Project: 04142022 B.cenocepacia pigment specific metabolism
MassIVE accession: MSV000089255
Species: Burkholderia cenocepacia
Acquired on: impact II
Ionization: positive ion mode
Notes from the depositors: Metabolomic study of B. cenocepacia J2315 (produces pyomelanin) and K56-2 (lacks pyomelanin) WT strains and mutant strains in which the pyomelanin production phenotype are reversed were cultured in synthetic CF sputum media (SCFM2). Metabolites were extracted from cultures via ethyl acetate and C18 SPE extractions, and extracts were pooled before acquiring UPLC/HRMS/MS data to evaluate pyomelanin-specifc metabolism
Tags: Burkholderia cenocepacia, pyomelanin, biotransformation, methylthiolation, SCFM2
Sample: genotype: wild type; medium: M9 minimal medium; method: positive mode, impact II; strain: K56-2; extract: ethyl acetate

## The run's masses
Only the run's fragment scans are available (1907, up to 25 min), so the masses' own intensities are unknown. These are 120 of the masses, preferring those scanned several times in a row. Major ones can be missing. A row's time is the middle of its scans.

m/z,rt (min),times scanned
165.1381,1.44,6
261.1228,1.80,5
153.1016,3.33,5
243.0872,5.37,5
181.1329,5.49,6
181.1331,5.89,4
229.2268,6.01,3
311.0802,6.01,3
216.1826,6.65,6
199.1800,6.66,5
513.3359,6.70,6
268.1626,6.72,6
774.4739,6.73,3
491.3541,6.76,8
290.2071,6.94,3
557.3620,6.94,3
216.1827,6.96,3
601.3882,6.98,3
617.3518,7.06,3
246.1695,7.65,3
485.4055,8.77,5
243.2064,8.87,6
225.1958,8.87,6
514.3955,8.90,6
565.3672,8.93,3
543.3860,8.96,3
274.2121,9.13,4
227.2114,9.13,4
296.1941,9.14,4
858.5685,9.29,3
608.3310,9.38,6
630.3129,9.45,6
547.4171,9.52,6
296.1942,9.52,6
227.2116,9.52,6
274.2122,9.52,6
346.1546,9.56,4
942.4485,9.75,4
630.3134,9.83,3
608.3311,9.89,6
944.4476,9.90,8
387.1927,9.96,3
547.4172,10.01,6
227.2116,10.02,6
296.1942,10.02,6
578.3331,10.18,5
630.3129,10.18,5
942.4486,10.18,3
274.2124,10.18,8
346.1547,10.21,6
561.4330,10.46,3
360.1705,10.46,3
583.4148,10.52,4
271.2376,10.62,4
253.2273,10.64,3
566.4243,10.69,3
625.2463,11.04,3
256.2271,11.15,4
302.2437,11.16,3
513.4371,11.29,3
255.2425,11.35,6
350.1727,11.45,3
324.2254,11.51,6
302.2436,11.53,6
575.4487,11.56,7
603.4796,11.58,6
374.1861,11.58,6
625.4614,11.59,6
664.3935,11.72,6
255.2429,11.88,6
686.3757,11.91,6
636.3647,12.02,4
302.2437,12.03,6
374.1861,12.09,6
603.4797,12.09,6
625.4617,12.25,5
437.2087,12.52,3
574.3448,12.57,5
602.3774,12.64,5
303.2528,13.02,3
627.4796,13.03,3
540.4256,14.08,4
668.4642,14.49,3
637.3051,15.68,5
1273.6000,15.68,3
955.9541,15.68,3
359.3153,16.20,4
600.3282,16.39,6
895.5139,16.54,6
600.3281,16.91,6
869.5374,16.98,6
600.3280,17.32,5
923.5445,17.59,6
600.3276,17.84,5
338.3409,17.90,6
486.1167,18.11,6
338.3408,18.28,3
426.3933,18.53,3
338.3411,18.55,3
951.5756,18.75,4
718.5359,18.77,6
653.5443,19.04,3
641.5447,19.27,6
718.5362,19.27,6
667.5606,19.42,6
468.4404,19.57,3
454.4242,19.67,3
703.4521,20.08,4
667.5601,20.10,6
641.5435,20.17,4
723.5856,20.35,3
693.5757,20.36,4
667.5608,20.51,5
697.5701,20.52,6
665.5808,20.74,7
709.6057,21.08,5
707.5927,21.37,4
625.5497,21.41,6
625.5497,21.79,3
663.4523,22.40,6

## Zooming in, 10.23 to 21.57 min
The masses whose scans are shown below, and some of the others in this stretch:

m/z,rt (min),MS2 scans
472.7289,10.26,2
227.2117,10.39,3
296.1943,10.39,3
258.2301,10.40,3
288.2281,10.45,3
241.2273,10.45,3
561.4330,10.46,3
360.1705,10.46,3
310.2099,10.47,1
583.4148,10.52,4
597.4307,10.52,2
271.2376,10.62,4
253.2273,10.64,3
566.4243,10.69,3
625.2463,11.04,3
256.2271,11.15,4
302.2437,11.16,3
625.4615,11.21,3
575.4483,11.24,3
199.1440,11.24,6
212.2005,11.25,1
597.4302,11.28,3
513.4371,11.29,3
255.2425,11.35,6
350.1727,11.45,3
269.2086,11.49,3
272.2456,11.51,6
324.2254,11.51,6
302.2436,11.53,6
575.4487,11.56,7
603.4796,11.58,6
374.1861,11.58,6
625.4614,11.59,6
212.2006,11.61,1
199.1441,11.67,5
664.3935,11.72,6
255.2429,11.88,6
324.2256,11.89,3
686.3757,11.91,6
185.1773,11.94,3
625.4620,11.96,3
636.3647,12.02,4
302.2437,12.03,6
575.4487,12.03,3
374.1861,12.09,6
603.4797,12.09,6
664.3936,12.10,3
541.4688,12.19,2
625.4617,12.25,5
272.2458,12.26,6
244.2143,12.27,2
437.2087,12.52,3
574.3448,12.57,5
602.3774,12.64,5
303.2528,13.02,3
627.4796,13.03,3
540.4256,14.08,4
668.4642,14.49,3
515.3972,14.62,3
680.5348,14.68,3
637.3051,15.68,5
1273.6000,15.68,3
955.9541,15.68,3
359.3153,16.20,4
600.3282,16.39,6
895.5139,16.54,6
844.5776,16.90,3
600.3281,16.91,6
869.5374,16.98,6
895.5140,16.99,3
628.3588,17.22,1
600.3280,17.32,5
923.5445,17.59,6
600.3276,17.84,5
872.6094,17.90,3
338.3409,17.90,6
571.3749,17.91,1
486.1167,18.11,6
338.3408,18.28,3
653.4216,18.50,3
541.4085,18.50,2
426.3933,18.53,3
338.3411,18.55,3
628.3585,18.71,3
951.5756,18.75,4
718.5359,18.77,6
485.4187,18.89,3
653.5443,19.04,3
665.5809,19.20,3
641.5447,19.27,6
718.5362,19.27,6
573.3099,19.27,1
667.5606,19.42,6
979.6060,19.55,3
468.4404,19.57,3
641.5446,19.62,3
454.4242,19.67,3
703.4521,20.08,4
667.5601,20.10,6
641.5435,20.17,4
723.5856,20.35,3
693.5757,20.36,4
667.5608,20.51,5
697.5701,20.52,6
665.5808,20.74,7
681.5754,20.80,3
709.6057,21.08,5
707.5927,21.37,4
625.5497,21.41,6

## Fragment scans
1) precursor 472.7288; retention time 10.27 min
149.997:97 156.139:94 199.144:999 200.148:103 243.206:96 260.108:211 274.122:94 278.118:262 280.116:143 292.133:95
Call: No annotation.

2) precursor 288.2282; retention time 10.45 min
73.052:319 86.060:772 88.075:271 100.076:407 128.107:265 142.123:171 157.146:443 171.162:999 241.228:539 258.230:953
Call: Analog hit: Fragin | CCCCCCCC(=O)NCC(C(C)C)[N+]([O-])=NO | [M+H]+ | delta +14.0157 | +CH2. Likely C14H29N3O3, observed as [M+H]+. Most simply one more CH2 (methylated form or homolog), position undetermined.
Annotated peaks: 142.123 C8H16NO+ | 128.107 C7H14NO+ | 100.076 C5H10NO+ | 88.075 C4H10NO+ | 86.060 C4H8NO+

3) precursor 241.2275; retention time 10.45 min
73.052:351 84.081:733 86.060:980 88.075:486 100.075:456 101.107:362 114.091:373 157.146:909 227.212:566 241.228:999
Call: Best ion formula, uncertain: C14H29N2O+.
Annotated peaks: 241.228 C14H29N2O+ (precursor) | 227.212 C13H27N2O+ loss of CH2 | 114.091 C6H12NO+ | 101.107 C5H13N2+ | 100.075 C5H10NO+ | 88.075 C4H10NO+ | 86.060 C4H8NO+ | 84.081 C5H10N+

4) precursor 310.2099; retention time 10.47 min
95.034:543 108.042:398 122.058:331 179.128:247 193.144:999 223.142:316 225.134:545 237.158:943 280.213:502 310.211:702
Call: Comes out with scan 2, and together they fit one molecule, C14H29N3O3, as [M+H]+ there and [M+Na]+ here. The ion is then C14H29N3NaO3+.
Annotated peaks: 310.211 C14H29N3NaO3+ (precursor) | 237.158 C13H21N2O2+ | 223.142 C10H20N2NaO2+ loss of C4H9NO | 122.058 C5H9NNaO+ | 108.042 C4H7NNaO+

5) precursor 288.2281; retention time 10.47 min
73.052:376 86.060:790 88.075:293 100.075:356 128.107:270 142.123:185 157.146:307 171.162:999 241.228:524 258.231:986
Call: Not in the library, but it fragments like Fragin (CCCCCCCC(=O)NCC(C(C)C)[N+]([O-])=NO) offset by +14.0157 = +CH2. Likely C14H29N3O3, observed as [M+H]+. Likely change: one more CH2 (methylated form or homolog).
Annotated peaks: 142.123 C8H16NO+ | 128.107 C7H14NO+ | 100.075 C5H10NO+ | 88.075 C4H10NO+ | 86.060 C4H8NO+

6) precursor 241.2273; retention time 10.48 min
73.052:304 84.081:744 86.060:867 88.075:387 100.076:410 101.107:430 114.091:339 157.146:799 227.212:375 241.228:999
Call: Best ion formula, uncertain: C14H29N2O+.
Annotated peaks: 241.228 C14H29N2O+ (precursor) | 227.212 C13H27N2O+ loss of CH2 | 114.091 C6H12NO+ | 101.107 C5H13N2+ | 100.076 C5H10NO+ | 88.075 C4H10NO+ | 86.060 C4H8NO+ | 84.081 C5H10N+

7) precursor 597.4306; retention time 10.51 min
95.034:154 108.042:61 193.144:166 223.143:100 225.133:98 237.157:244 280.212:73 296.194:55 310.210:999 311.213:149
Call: Elutes with scan 2, and together they fit one molecule, C14H29N3O3, as [M+H]+ there and [2M+Na]+ here. So this ion is probably C28H58N6NaO6+.
Annotated peaks: 310.210 C14H29N3NaO3+ | 296.194 C13H27N3NaO3+ | 237.157 C11H22N2NaO2+ | 108.042 C4H7NNaO+ | 95.034 C2H7O4+

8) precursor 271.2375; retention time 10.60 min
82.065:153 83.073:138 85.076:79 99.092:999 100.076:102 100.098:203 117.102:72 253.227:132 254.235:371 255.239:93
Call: Likely formula C15H30N2O2 ([M+H]+, ion C15H31N2O2+).
Annotated peaks: 253.227 C15H29N2O+ loss of H2O | 117.102 C5H13N2O+ | 100.076 C5H10NO+ | 99.092 C5H11N2+ | 85.076 C4H9N2+ | 82.065 C5H8N+

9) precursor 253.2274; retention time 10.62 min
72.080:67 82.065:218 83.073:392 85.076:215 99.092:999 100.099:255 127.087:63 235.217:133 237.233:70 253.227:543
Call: Comes out with scan 8, and the two masses fit one molecule, C15H30N2O2, as [M+H]+ there and [M+H-H2O]+ here. So this ion is probably C15H29N2O+.
Annotated peaks: 253.227 C15H29N2O+ (precursor) | 235.217 C15H27N2+ loss of H2O | 127.087 C6H11N2O+ | 99.092 C5H11N2+ | 85.076 C4H9N2+ | 82.065 C5H8N+ | 72.080 C4H10N+

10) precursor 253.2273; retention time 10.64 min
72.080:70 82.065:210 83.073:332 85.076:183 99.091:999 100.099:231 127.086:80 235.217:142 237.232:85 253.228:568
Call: Appears at about the same time as scan 8, and the two masses fit one molecule, C15H30N2O2, as [M+H]+ there and [M+H-H2O]+ here. That would make the ion C15H29N2O+.
Annotated peaks: 253.228 C15H29N2O+ (precursor) | 235.217 C15H27N2+ loss of H2O | 127.086 C6H11N2O+ | 99.091 C5H11N2+ | 85.076 C4H9N2+ | 82.065 C5H8N+ | 72.080 C4H10N+

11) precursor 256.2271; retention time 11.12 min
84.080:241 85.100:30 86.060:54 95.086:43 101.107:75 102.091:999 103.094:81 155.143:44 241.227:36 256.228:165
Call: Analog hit: Val-C10:0 | CCCCCCCCCC(=O)NC(C(=O)O)C(C)C | [M+H]+ | delta -15.9949 | -O. Likely C15H29NO2, observed as [M+H]+. The link is tentative.
Annotated peaks: 256.228 C15H30NO2+ (precursor) | 155.143 C10H19O+ | 102.091 C5H12NO+ | 95.086 C7H11+ | 86.060 C4H8NO+ | 85.100 C6H13+

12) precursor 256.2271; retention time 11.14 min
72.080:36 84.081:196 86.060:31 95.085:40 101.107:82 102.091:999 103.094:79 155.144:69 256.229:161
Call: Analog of Val-C10:0 (CCCCCCCCCC(=O)NC(C(=O)O)C(C)C); mass difference -15.9949, -O. Ion C15H30NO2+, neutral C15H29NO2. The link is tentative.
Annotated peaks: 256.229 C15H30NO2+ (precursor) | 102.091 C5H12NO+ | 95.085 C7H11+ | 86.060 C4H8NO+

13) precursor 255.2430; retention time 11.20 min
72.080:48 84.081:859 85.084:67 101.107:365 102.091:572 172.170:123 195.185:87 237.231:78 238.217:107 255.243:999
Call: Ion formula C15H31N2O+; adduct and structure open.
Annotated peaks: 255.243 C15H31N2O+ (precursor) | 238.217 C15H28NO+ loss of NH3 | 237.231 C15H29N2+ loss of H2O | 195.185 C12H23N2+ loss of C3H8O | 172.170 C10H22NO+ loss of C5H9N | 102.091 C5H12NO+ | 101.107 C5H13N2+ | 84.081 C5H10N+ | 72.080 C4H10N+

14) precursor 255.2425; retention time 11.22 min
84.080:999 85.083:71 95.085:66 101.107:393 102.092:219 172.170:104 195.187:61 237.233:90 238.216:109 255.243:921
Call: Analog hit: a known compound | CCCCCCCCCC(=O)NCCCCCN | [M+H]+ | delta -2.0157 | -H2. Likely C15H30N2O, observed as [M+H]+. Probably two fewer hydrogens (one more ring or double bond); the site is not known. The formula is firmer than the structure.
Annotated peaks: 255.243 C15H31N2O+ (precursor) | 238.216 C15H28NO+ loss of NH3 | 172.170 C10H22NO+ loss of C5H9N | 101.107 C5H13N2+ | 95.085 C7H11+ | 84.080 C5H10N+

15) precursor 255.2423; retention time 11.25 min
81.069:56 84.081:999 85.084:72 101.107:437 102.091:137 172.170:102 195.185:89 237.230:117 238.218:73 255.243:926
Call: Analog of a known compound (CCCCCCCCCC(=O)NCCCCCN); mass difference -2.0157, -H2. Ion C15H31N2O+, neutral C15H30N2O. The scaffold is a hypothesis.
Annotated peaks: 255.243 C15H31N2O+ (precursor) | 172.170 C10H22NO+ loss of C5H9N | 101.107 C5H13N2+ | 84.081 C5H10N+ | 81.069 C6H9+

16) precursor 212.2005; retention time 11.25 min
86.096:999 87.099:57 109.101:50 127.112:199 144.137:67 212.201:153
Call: Likely formula C13H25NO ([M+H]+, ion C13H26NO+).
Possible structures for C13H25NO [M+H]+ (probability): N-cyclopentyloctanamide, CCCCCCCC(=O)NC1CCCC1 12% | not listed 88%
Annotated peaks: 212.201 C13H26NO+ (precursor) | 144.137 C8H18NO+ loss of C5H8 | 127.112 C8H15O+ loss of C5H11N | 109.101 C8H13+ | 86.096 C5H12N+

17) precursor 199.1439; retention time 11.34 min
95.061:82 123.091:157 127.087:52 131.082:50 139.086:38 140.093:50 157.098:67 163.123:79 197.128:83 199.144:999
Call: Ion formula C10H19N2O2+; adduct and structure open.
Annotated peaks: 199.144 C10H19N2O2+ (precursor) | 163.123 C10H15N2+ loss of 2 H2O | 157.098 C7H13N2O2+ loss of C3H6 | 139.086 C7H11N2O+ loss of C3H8O | 131.082 C5H11N2O2+ loss of C5H8 | 127.087 C6H11N2O+ loss of C4H8O | 123.091 C7H11N2+ loss of C3H8O2 | 95.061 C5H7N2+

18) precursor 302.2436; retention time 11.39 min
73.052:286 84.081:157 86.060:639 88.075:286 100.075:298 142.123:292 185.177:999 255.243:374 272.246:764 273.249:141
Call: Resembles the [M+H]+ spectrum of Fragin (CCCCCCCC(=O)NCC(C(C)C)[N+]([O-])=NO, m/z 274.2125); the precursor differs by +C2H4. Ion C15H32N3O3+, neutral C15H31N3O3. Likely change: C2H4 more (chain two carbons longer, or two methyls).
Annotated peaks: 142.123 C8H16NO+ | 100.075 C5H10NO+ | 88.075 C4H10NO+ | 86.060 C4H8NO+ | 84.081 C5H10N+

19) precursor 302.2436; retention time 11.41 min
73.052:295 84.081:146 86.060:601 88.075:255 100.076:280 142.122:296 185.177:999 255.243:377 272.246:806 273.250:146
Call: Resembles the [M+H]+ spectrum of Fragin (CCCCCCCC(=O)NCC(C(C)C)[N+]([O-])=NO, m/z 274.2125); the precursor differs by +C2H4. So [M+H]+ of C15H31N3O3. Suggests C2H4 more (chain two carbons longer, or two methyls).
Annotated peaks: 142.122 C8H16NO+ | 100.076 C5H10NO+ | 88.075 C4H10NO+ | 86.060 C4H8NO+ | 84.081 C5H10N+

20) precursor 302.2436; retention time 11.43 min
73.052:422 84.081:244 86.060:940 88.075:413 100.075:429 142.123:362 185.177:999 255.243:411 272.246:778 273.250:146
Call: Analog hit: Fragin | CCCCCCCC(=O)NCC(C(C)C)[N+]([O-])=NO | [M+H]+ | delta +28.0313 | +C2H4. Ion C15H32N3O3+, neutral C15H31N3O3. Probably C2H4 more (chain two carbons longer, or two methyls); the site is not known.
Annotated peaks: 142.123 C8H16NO+ | 100.075 C5H10NO+ | 88.075 C4H10NO+ | 86.060 C4H8NO+ | 84.081 C5H10N+

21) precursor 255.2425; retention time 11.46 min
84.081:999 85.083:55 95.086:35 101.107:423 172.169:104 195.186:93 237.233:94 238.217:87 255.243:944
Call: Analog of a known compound (CCCCCCCCCC(=O)NCCCCCN); mass difference -2.0157, -H2. Likely C15H30N2O, observed as [M+H]+. Suggests two fewer hydrogens (one more ring or double bond). The formula is firmer than the structure.
Annotated peaks: 255.243 C15H31N2O+ (precursor) | 238.217 C15H28NO+ loss of NH3 | 172.169 C10H22NO+ loss of C5H9N | 101.107 C5H13N2+ | 95.086 C7H11+ | 84.081 C5H10N+

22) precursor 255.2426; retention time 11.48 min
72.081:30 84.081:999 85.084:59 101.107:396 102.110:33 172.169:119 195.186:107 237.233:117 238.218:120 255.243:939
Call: Level 3: related to the [M+H]+ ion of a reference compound, CCCCCCCCCC(=O)NCCCCCN, with -H2 (-2.0157 Da). So [M+H]+ of C15H30N2O. Probably two fewer hydrogens (one more ring or double bond); the site is not known. Treat the relationship as a lead only.
Annotated peaks: 255.243 C15H31N2O+ (precursor) | 172.169 C10H22NO+ loss of C5H9N | 101.107 C5H13N2+ | 84.081 C5H10N+

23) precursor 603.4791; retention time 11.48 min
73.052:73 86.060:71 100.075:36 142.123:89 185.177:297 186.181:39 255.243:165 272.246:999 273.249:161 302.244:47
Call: Appears at about the same time as scan 18, and together they fit one molecule, C15H31N3O3, as [M+H]+ there and [2M+H]+ here. So this ion is probably C30H63N6O6+.
Possible structures for C15H31N3O3 [2M+H]+ (probability): CCCCCCCCCC(=O)NCC(C(C)C)[N+]([O-])=NO (in silico) 21% | not listed 79%
Annotated peaks: 302.244 C15H32N3O3+ | 255.243 C15H31N2O+ | 142.123 C8H16NO+ | 86.060 C4H8NO+

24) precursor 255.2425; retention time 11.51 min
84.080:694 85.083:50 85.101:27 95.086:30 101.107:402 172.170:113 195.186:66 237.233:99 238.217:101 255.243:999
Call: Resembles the [M+H]+ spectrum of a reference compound (CCCCCCCCCC(=O)NCCCCCN, m/z 257.2587); the precursor differs by -H2. Likely C15H30N2O, observed as [M+H]+. The scaffold is a hypothesis.
Annotated peaks: 255.243 C15H31N2O+ (precursor) | 172.170 C10H22NO+ loss of C5H9N | 101.107 C5H13N2+ | 95.086 C7H11+ | 85.101 C6H13+ | 84.080 C5H10N+

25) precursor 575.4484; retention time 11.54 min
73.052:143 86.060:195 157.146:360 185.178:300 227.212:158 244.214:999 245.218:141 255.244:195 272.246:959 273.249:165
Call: By mass alone: 86.060 C4H8NO+.

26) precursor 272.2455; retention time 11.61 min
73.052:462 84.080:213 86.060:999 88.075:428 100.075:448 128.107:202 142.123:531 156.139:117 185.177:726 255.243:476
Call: No confident match or formula.

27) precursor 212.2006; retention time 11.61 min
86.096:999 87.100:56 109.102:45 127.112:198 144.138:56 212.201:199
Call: Likely formula C13H25NO ([M+H]+, ion C13H26NO+).
Annotated peaks: 212.201 C13H26NO+ (precursor) | 144.138 C8H18NO+ loss of C5H8 | 127.112 C8H15O+ loss of C5H11N | 109.102 C8H13+ | 86.096 C5H12N+

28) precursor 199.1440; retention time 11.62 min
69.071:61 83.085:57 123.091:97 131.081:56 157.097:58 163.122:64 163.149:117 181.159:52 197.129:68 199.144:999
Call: Best ion formula, uncertain: C10H19N2O2+.
Annotated peaks: 199.144 C10H19N2O2+ (precursor) | 163.122 C10H15N2+ loss of 2 H2O | 157.097 C7H13N2O2+ loss of C3H6 | 131.081 C5H11N2O2+ loss of C5H8 | 123.091 C7H11N2+ loss of C3H8O2 | 83.085 C6H11+

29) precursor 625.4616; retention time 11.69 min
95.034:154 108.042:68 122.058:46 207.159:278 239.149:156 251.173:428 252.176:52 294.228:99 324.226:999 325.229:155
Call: This mass peaks at the same time as that of scan 18, and together they fit one molecule, C15H31N3O3, as [M+H]+ there and [2M+Na]+ here. That would make the ion C30H62N6NaO6+.
Annotated peaks: 251.173 C12H24N2NaO2+ | 122.058 C5H9NNaO+ | 108.042 C4H7NNaO+ | 95.034 C2H7O4+

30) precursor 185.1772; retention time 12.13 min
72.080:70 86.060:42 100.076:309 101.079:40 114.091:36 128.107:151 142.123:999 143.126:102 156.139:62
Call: By mass alone: 156.139 C9H18NO+, 142.123 C8H16NO+, 128.107 C7H14NO+, 72.080 C4H10N+.

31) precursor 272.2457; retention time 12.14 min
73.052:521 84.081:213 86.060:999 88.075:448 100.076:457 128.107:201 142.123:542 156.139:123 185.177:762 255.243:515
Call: No annotation.

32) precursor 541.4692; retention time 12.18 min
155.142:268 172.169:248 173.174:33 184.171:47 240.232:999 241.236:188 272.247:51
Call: Candidate ion formulas, none certain: C35H61N2O2+ 0.16.

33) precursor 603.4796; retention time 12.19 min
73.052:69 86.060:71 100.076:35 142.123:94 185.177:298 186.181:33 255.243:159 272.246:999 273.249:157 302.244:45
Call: Best ion formula, uncertain: C30H63N6O6+.
Possible structures for C15H31N3O3 [2M+H]+ (probability): CCCCCCCCCC(=O)NCC(C(C)C)[N+]([O-])=NO (in silico) 21% | not listed 79%
Annotated peaks: 302.244 C15H32N3O3+ | 255.243 C15H31N2O+ | 142.123 C8H16NO+ | 86.060 C4H8NO+

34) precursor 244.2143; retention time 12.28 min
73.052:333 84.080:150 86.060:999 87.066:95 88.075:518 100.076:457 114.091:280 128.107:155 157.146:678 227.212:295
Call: Unknown.

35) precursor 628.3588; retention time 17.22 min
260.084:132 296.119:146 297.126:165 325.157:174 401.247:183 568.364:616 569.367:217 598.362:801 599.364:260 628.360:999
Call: No confident match or formula.

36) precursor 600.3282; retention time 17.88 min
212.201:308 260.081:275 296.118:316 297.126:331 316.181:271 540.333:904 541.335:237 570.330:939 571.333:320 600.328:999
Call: No annotation.

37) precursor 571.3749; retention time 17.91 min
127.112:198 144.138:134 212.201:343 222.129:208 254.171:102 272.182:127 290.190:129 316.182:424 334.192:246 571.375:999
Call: By mass alone: 127.112 C8H15O+.

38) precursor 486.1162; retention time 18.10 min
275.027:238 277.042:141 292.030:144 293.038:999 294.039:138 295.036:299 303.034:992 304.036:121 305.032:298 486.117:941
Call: Candidate ion formulas, none certain: C19H24N3O10S+ 0.29.

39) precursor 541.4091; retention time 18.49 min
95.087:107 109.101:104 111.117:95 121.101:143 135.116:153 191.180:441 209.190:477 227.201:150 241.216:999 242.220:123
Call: Candidate ion formulas, none certain: C31H57O7+ 0.77. If right, neutral C31H56O7, [M+H]+. Assuming C31H57O7+: fragments: 241.216 C15H29O2+, 227.201 C14H27O2+, 209.190 C14H25O+, 191.180 C14H23+, 135.116 C10H15+, 121.101 C9H13+, 111.117 C8H15+, 109.101 C8H13+.

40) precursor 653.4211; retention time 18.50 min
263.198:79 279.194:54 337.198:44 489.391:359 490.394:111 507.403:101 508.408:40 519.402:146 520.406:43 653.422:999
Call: Not annotated.

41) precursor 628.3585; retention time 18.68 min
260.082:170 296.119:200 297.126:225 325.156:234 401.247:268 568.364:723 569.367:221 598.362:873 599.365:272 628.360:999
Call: No annotation.

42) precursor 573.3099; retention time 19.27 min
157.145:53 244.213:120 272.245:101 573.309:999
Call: Ion formula C34H47NaO4P+; adduct and structure open. This ion alone may not settle the call.

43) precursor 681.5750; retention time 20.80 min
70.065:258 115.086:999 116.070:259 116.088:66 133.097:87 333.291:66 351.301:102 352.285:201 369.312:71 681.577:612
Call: Tentatively CCCCCCCCCCCCCC(CC(=O)NC(CCCN)C(=O)O)OC(=O)CC(O)CCCCCCCC1CC1CCCCCC or a related isomer (C40H76N2O6, [M+H]+). Likely class: Carboxylic acids and derivatives.
Annotated peaks: 681.577 C40H77N2O6+ (precursor) | 369.312 C21H41N2O3+ | 352.285 C21H38NO3+ | 351.301 C21H39N2O2+ | 333.291 C21H37N2O+ | 133.097 C5H13N2O2+ | 116.070 C5H10NO2+ | 115.086 C5H11N2O+ | 70.065 C4H8N+

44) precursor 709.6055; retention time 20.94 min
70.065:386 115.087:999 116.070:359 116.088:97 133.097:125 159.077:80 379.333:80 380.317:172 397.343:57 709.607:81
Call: Best ion formula, uncertain: C42H81N2O6+.
Possible structures for C42H80N2O6 [M+H]+ (probability): CCCCCCCCCCCCCCCC(CC(=O)NC(CCCN)C(=O)O)OC(=O)CC(O)CCCCCCCC1CC1CCCCCC 44% | not listed 56%
Annotated peaks: 709.607 C42H81N2O6+ (precursor) | 397.343 C23H45N2O3+ | 380.317 C26H40N2+• | 379.333 C28H43+ | 159.077 C6H11N2O3+ | 133.097 C5H13N2O2+ | 116.070 C5H10NO2+ | 115.087 C5H11N2O+ | 70.065 C4H8N+

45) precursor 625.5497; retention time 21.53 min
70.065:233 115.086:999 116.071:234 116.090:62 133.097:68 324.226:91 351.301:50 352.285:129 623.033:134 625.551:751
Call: Likely formula C37H72N2O5 ([M+H]+, ion C37H73N2O5+). Likely class: Carboxylic acids and derivatives.
Possible structures for C37H72N2O5 [M+H]+ (probability): CCCCCCCCCCCCCCCC(=O)OC(CCCCCCCCCCCCC)CC(=O)NC(CCCN)C(=O)O 20% | CCCCCCCCCCCCCCCC(=O)OC(CCCCCCCC)CCCCCCC(=O)NC(CCCN)C(=O)O 5% | not listed 75%
Annotated peaks: 625.551 C37H73N2O5+ (precursor) | 352.285 C21H38NO3+ | 351.301 C21H39N2O2+ | 133.097 C5H13N2O2+ | 116.071 C5H10NO2+ | 115.086 C5H11N2O+ | 70.065 C4H8N+

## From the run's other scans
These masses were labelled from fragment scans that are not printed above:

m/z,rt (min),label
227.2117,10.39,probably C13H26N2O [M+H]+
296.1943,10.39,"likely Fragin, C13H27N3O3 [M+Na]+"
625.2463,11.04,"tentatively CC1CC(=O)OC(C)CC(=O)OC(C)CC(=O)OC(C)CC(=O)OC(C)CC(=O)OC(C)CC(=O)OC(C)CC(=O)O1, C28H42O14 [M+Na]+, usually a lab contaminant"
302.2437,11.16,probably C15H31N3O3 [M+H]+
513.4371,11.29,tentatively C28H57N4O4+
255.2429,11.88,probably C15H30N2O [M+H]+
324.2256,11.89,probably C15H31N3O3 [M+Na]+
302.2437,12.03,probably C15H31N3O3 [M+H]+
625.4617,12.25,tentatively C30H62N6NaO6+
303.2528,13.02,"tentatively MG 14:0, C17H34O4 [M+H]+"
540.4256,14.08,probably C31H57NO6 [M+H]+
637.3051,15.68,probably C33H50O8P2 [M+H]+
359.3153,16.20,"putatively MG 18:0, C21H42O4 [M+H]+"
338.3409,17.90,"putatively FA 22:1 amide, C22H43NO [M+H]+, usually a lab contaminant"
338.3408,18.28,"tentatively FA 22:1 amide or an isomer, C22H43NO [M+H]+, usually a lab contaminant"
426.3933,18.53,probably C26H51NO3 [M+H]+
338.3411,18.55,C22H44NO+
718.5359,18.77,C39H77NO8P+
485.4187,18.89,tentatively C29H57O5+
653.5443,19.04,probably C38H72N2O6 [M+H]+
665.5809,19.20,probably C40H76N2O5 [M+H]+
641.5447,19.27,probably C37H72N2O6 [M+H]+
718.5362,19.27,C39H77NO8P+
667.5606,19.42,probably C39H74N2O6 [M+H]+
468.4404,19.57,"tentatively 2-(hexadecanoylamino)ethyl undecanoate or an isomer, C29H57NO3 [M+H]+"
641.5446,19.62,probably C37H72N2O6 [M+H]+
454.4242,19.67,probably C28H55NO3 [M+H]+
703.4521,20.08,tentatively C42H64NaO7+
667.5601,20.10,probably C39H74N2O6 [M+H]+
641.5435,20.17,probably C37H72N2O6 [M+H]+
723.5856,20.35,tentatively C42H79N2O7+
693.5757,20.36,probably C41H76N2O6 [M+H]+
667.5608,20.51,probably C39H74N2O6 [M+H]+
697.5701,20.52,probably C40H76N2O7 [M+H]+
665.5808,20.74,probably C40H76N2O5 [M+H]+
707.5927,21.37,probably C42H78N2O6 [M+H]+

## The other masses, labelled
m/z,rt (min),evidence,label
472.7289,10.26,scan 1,unknown
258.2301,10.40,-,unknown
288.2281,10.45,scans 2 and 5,probably C14H29N3O3 [M+H]+
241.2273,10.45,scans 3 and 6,tentatively C14H29N2O+
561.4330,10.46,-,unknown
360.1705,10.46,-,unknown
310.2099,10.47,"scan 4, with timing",probably [M+Na]+ of the molecule that gives 288.2281 (C14H29N3O3)
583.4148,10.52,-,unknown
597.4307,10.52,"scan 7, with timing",probably [2M+Na]+ of the molecule that gives 288.2281 (C14H29N3O3)
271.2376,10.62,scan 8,probably C15H30N2O2 [M+H]+
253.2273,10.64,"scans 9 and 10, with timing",probably [M+H-H2O]+ of the molecule that gives 271.2376 (C15H30N2O2)
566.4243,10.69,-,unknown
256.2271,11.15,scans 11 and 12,probably C15H29NO2 [M+H]+
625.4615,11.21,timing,probably [2M+Na]+ of the molecule that gives 302.2437 (C15H31N3O3)
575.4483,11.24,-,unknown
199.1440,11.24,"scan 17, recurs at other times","C10H19N2O2+ (perhaps background, or a peak's tail)"
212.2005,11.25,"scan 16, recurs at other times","probably C13H25NO [M+H]+ (perhaps background, or a peak's tail)"
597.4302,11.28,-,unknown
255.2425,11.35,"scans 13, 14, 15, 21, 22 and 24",probably C15H30N2O [M+H]+
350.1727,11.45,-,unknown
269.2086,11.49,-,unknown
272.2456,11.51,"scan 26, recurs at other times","unknown (perhaps background, or a peak's tail)"
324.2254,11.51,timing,probably [M+Na]+ of the molecule that gives 302.2436 (C15H31N3O3)
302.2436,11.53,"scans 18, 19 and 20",probably C15H31N3O3 [M+H]+
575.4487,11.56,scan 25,unknown
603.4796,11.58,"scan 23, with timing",probably [2M+H]+ of the molecule that gives 302.2436 (C15H31N3O3)
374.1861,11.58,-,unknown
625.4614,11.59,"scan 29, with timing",probably [2M+Na]+ of the molecule that gives 302.2436 (C15H31N3O3)
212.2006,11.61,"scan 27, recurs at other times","probably C13H25NO [M+H]+ (perhaps background, or a peak's tail)"
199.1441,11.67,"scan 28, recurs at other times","tentatively C10H19N2O2+ (perhaps background, or a peak's tail)"
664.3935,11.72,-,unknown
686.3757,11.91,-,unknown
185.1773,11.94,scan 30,unknown
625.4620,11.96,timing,probably [2M+Na]+ of the molecule that gives 302.2437 (C15H31N3O3)
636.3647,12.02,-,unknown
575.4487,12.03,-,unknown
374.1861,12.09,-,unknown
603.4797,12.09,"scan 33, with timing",probably [2M+H]+ of the molecule that gives 302.2437 (C15H31N3O3)
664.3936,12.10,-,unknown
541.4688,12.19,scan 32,unknown
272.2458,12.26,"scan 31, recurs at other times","unknown (perhaps background, or a peak's tail)"
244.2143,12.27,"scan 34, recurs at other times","unknown (perhaps background, or a peak's tail)"
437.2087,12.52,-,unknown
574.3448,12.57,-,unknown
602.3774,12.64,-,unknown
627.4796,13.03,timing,probably [2M+Na]+ of the molecule that gives 303.2528 (tentatively MG 14:0)
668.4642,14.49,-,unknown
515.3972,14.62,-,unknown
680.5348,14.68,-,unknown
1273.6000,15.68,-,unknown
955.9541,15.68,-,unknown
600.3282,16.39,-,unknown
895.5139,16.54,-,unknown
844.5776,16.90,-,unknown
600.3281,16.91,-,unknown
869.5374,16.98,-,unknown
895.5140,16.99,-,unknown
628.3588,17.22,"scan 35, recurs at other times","unknown (perhaps background, or a peak's tail)"
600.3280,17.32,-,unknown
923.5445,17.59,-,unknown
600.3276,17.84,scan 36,unknown
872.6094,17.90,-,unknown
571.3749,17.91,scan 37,unknown
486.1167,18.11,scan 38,unknown
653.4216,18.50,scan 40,unknown
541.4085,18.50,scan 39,unknown
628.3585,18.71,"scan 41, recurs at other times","unknown (perhaps background, or a peak's tail)"
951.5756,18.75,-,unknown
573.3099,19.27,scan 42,probably C34H47NaO4P+
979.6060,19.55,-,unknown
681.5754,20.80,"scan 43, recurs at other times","tentatively CCCCCCCCCCCCCC(CC(=O)NC(CCCN)C(=O)O)OC(=O)CC(O)CCCCCCCC1CC1CCCCCC or an isomer, C40H76N2O6 [M+H]+ (perhaps background, or a peak's tail)"
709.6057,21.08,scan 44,tentatively C42H81N2O6+
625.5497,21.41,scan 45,probably C37H72N2O5 [M+H]+

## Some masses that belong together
- At 10.45 min, 3 masses probably come from one molecule, C14H29N3O3: 288.2281 [M+H]+, 310.2099 [M+Na]+ and 597.4307 [2M+Na]+.
- At 10.62 min, 2 masses probably come from one molecule, C15H30N2O2: 271.2376 [M+H]+ and 253.2273 [M+H-H2O]+.
- At 11.16 min, 2 masses probably come from one molecule, C15H31N3O3: 302.2437 [M+H]+ and 625.4615 [2M+Na]+.
- At 11.53 min, 4 masses probably come from one molecule, C15H31N3O3: 302.2436 [M+H]+, 324.2254 [M+Na]+, 603.4796 [2M+H]+ and 625.4614 [2M+Na]+.
- At 12.03 min, 3 masses probably come from one molecule, C15H31N3O3: 302.2437 [M+H]+, 603.4797 [2M+H]+ and 625.4620 [2M+Na]+.
- At 13.02 min, 2 masses probably come from one molecule, tentatively MG 14:0 (C17H34O4): 303.2528 [M+H]+ and 627.4796 [2M+Na]+.